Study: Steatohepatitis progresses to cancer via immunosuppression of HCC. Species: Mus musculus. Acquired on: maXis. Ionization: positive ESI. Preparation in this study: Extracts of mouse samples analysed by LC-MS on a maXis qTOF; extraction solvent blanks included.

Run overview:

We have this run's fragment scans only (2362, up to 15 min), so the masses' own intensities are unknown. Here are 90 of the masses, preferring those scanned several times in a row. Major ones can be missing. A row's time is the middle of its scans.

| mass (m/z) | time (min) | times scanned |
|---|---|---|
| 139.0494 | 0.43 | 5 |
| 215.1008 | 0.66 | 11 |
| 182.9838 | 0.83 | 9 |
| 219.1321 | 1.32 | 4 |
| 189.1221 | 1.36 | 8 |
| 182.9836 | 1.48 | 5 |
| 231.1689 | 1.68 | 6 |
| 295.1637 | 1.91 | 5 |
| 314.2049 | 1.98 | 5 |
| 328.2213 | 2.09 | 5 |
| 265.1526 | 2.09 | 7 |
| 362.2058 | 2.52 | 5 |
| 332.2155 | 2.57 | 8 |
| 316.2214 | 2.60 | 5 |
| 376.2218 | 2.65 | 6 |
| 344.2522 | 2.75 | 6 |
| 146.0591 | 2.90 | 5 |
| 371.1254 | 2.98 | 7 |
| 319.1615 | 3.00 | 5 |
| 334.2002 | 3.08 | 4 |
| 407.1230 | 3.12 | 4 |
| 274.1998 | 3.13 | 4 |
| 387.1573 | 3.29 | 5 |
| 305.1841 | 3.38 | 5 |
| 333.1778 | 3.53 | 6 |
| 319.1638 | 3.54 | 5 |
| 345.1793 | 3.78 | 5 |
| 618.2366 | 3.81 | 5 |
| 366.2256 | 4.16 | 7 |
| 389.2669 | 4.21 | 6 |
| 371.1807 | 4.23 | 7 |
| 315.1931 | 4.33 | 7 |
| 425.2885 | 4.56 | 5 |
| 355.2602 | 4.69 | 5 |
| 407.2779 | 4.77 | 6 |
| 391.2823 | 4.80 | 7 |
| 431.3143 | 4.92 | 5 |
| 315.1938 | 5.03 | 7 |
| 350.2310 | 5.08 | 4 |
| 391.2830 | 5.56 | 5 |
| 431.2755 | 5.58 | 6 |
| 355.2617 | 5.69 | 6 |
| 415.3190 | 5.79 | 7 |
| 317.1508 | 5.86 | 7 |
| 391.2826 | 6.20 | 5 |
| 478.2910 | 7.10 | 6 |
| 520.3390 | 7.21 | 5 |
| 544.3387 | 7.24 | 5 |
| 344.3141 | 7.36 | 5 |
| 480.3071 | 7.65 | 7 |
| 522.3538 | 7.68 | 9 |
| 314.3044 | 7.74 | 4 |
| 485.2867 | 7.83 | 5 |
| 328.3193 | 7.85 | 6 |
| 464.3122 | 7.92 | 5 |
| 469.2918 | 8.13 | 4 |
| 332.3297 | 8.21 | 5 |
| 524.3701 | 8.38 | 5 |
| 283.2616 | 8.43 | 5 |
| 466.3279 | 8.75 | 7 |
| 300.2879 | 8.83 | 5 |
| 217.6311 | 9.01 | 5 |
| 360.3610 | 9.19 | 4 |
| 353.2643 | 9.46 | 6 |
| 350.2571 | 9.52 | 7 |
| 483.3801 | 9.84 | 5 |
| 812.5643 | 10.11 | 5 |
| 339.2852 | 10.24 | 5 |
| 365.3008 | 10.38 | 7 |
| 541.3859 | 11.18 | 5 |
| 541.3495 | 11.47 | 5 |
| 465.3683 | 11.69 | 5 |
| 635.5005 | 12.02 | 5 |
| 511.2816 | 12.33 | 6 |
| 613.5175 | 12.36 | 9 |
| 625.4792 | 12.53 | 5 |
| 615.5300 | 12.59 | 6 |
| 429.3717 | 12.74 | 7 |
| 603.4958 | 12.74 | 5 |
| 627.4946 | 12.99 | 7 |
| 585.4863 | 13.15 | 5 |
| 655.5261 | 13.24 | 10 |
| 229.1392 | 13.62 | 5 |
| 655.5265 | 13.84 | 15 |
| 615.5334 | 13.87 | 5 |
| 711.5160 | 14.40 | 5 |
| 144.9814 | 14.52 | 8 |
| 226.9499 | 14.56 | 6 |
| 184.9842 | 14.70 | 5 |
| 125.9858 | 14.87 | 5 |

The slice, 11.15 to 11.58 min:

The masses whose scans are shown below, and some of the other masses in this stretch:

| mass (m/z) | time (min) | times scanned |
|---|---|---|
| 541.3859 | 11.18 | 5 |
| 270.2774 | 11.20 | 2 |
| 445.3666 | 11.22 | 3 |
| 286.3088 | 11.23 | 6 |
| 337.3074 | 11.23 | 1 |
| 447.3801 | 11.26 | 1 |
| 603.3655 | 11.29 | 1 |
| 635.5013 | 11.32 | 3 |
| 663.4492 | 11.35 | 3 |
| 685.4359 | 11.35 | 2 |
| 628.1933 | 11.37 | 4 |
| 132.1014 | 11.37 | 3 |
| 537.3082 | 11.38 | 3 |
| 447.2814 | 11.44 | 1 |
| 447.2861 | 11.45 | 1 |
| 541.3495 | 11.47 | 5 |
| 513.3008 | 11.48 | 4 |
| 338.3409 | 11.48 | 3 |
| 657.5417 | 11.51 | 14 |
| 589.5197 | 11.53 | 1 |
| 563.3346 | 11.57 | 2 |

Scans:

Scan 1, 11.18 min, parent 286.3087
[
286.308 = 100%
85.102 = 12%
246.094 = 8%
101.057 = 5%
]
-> Ion formula probably C18H40NO+. This scan alone may not settle the call.

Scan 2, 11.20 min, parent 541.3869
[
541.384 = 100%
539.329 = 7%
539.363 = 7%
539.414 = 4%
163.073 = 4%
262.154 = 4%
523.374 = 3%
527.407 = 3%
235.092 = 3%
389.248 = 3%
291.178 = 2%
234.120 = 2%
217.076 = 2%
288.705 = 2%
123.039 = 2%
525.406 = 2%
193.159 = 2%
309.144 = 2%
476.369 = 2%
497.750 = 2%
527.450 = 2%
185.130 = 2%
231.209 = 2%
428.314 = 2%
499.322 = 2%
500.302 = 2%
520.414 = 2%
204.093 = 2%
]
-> Ion formula probably C32H54NaO5+. Another ion of the same compound would help confirm this.

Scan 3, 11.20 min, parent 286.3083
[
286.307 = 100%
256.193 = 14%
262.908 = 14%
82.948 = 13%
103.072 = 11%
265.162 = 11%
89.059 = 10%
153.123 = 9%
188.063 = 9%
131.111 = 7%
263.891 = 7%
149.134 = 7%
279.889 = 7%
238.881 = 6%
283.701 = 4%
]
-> Ion formula probably C18H40NO+. This scan alone may not settle the call.

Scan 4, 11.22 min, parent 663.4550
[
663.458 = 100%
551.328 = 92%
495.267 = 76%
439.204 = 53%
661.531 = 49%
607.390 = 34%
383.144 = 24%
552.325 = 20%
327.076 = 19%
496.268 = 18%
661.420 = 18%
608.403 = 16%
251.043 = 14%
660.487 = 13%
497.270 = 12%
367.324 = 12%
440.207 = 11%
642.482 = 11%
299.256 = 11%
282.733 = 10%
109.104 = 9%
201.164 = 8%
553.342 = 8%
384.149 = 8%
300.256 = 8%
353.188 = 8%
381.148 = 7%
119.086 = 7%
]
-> C42H63O4P, [M+H]+: Tris(2,4-di-tert-butylphenyl)phosphate or an isomer (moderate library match). CC(C)(C)c1ccc(OP(=O)(Oc2ccc(C(C)(C)C)cc2C(C)(C)C)Oc2ccc(C(C)(C)C)cc2C(C)(C)C)c(C(C)(C)C)c1. Belongs to Organic acids and derivatives / Organic phosphoric acids and derivatives.
Peak assignments:
663.458 = C42H64O4P+ (precursor)
607.390 = C38H56O4P+ (loss of C4H8)
551.328 = C34H48O4P+
495.267 = C30H40O4P+
439.204 = C26H32O4P+
383.144 = C22H24O4P+
327.076 = C18H16O4P+

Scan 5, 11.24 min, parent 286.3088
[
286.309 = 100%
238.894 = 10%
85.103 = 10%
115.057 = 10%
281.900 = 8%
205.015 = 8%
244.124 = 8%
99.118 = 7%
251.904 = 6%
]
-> Ion formula probably C18H40NO+. This scan alone may not settle the call.

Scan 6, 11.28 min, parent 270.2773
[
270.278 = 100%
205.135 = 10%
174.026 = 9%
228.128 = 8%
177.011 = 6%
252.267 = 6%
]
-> Ion formula probably C17H36NO+. This scan alone may not settle the call.

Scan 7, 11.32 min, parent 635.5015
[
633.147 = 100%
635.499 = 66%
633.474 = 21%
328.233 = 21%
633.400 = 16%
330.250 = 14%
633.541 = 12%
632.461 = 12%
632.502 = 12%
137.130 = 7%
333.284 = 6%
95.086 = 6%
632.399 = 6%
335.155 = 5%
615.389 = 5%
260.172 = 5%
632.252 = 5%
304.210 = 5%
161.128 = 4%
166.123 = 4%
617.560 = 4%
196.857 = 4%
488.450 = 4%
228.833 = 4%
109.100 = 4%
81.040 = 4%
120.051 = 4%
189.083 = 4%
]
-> Ion formula probably C40H68NaO4+. Another ion of the same compound would help confirm this. Much of the strong signal is not assigned to this ion.

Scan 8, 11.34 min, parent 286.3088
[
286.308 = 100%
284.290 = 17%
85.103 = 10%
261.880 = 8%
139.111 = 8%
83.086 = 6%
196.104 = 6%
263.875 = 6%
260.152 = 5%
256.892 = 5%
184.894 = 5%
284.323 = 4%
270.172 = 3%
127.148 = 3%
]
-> Ion formula probably C18H40NO+. This scan alone may not settle the call.

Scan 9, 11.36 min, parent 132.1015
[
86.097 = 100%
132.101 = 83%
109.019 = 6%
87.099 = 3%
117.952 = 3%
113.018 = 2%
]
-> Tentatively Leucine, CC(C)CC(N)C(=O)O or a related isomer (C6H13NO2, [M+H]+). Confidence 0.51. Class: Carboxylic acids and derivatives.
Peak assignments:
132.101 = C6H14NO2+ (precursor)
86.097 = C5H12N+ (loss of CH2O2)

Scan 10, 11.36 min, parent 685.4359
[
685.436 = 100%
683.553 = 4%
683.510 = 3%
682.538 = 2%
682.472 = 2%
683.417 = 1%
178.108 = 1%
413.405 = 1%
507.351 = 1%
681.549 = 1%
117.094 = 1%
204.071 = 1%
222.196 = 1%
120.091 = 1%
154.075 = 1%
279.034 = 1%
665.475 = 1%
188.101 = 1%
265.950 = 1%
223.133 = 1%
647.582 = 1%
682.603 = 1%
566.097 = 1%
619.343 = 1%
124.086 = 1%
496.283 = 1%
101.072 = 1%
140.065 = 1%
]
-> Composition C42H63NaO4P+; not identified further. Another ion of the same compound would help confirm this.

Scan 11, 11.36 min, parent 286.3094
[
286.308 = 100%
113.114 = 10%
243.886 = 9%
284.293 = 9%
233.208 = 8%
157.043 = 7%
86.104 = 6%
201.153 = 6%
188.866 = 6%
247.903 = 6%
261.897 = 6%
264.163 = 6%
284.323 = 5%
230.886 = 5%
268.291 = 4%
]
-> Ion formula probably C18H40NO+. This scan alone may not settle the call.

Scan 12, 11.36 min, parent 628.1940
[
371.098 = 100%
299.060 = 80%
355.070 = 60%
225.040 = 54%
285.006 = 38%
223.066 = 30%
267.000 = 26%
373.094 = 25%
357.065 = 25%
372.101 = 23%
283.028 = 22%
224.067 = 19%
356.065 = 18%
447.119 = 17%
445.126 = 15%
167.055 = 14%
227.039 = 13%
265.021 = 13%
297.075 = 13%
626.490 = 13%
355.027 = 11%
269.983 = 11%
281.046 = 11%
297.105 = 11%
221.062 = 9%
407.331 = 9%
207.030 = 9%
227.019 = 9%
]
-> Likely siloxane background ion. Confidence 0.95.

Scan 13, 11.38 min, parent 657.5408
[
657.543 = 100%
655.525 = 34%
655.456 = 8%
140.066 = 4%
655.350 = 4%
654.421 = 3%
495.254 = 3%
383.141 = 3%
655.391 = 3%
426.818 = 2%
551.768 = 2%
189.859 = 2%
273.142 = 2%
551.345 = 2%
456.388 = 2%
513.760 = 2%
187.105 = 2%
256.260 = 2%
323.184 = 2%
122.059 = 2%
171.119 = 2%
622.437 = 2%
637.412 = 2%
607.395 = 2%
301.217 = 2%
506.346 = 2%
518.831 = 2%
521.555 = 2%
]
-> Ion formula probably C40H74NaO5+. This scan alone may not settle the call.

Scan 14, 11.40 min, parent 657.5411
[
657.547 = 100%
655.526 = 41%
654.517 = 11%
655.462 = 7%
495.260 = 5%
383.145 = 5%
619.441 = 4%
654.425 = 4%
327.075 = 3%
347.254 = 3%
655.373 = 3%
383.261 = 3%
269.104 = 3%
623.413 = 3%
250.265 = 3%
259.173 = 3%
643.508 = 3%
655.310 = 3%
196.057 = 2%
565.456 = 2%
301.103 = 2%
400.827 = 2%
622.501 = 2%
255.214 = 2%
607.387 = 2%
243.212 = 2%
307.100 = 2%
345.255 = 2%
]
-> Ion formula probably C40H74NaO5+. This scan alone may not settle the call.

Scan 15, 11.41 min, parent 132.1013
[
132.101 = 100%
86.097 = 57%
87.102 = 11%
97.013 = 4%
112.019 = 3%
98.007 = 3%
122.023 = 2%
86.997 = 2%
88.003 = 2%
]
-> Tentatively Leucine, CC(C)CC(N)C(=O)O or a related isomer (C6H13NO2, [M+H]+). Confidence 0.62. Class: Carboxylic acids and derivatives.
Peak assignments:
132.101 = C6H14NO2+ (precursor)
86.097 = C5H12N+ (loss of CH2O2)

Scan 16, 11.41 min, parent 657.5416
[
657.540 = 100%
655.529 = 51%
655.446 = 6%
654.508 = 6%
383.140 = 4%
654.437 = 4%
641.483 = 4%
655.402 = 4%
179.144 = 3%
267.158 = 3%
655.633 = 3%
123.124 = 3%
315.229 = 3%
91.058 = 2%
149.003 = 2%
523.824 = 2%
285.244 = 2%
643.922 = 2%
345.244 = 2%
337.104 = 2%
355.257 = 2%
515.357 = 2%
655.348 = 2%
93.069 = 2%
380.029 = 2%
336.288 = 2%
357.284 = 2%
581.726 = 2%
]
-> Ion formula probably C40H74NaO5+. This scan alone may not settle the call.

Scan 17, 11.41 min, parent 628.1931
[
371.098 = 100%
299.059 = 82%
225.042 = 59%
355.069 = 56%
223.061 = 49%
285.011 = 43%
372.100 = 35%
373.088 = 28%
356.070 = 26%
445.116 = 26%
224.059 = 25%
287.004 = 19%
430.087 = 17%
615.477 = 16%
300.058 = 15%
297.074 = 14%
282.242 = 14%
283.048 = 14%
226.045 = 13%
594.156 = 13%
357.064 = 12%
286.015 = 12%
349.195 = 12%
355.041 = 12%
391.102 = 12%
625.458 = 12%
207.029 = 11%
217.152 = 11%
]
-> Ion formula probably C27H34NO16+. Confidence 0.61.
Peak assignments:
391.102 = C19H19O9+
373.088 = C19H17O8+
371.098 = C16H19O10+
300.058 = C8H14NO11+
299.059 = C9H15O11+
297.074 = C17H13O5+
287.004 = C10H7O10+
223.061 = C11H11O5+
207.029 = C10H7O5+

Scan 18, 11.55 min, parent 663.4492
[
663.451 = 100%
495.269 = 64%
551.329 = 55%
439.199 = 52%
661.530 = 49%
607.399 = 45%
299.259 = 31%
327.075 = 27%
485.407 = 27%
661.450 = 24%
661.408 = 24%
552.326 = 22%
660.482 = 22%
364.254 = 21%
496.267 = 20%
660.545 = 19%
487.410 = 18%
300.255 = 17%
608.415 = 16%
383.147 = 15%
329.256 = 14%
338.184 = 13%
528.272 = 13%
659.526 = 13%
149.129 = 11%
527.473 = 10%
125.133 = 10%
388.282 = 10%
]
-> Tentatively Tris(2,4-di-tert-butylphenyl)phosphate, CC(C)(C)c1ccc(OP(=O)(Oc2ccc(C(C)(C)C)cc2C(C)(C)C)Oc2ccc(C(C)(C)C)cc2C(C)(C)C)c(C(C)(C)C)c1 or a related isomer (C42H63O4P, [M+H]+).

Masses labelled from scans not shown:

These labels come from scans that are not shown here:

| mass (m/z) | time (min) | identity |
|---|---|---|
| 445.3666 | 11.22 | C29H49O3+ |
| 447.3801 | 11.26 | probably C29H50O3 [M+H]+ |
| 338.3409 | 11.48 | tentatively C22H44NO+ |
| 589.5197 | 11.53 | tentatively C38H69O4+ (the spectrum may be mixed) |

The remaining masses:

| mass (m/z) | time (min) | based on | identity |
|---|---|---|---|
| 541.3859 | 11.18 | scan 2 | tentatively C32H54NaO5+ |
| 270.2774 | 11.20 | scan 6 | tentatively C17H36NO+ |
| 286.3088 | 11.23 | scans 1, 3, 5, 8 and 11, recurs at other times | tentatively C18H40NO+ (perhaps background, or a peak's tail) |
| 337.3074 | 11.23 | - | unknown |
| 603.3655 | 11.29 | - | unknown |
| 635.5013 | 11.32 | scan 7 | tentatively C40H68NaO4+ (the spectrum may be mixed) |
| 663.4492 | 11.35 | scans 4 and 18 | tentatively Tris(2,4-di-tert-butylphenyl)phosphate or an isomer, C42H63O4P [M+H]+, usually a lab contaminant |
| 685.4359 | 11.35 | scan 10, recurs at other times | probably C42H63NaO4P+ (perhaps background, or a peak's tail) |
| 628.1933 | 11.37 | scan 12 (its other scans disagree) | probably a siloxane background ion |
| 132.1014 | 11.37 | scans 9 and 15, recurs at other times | tentatively Leucine or an isomer, C6H13NO2 [M+H]+ (perhaps background, or a peak's tail) |
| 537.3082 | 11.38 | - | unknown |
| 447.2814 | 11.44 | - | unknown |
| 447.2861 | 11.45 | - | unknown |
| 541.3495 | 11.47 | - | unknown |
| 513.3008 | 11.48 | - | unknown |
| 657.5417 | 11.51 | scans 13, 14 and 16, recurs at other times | tentatively C40H74NaO5+ (perhaps background, or a peak's tail) |
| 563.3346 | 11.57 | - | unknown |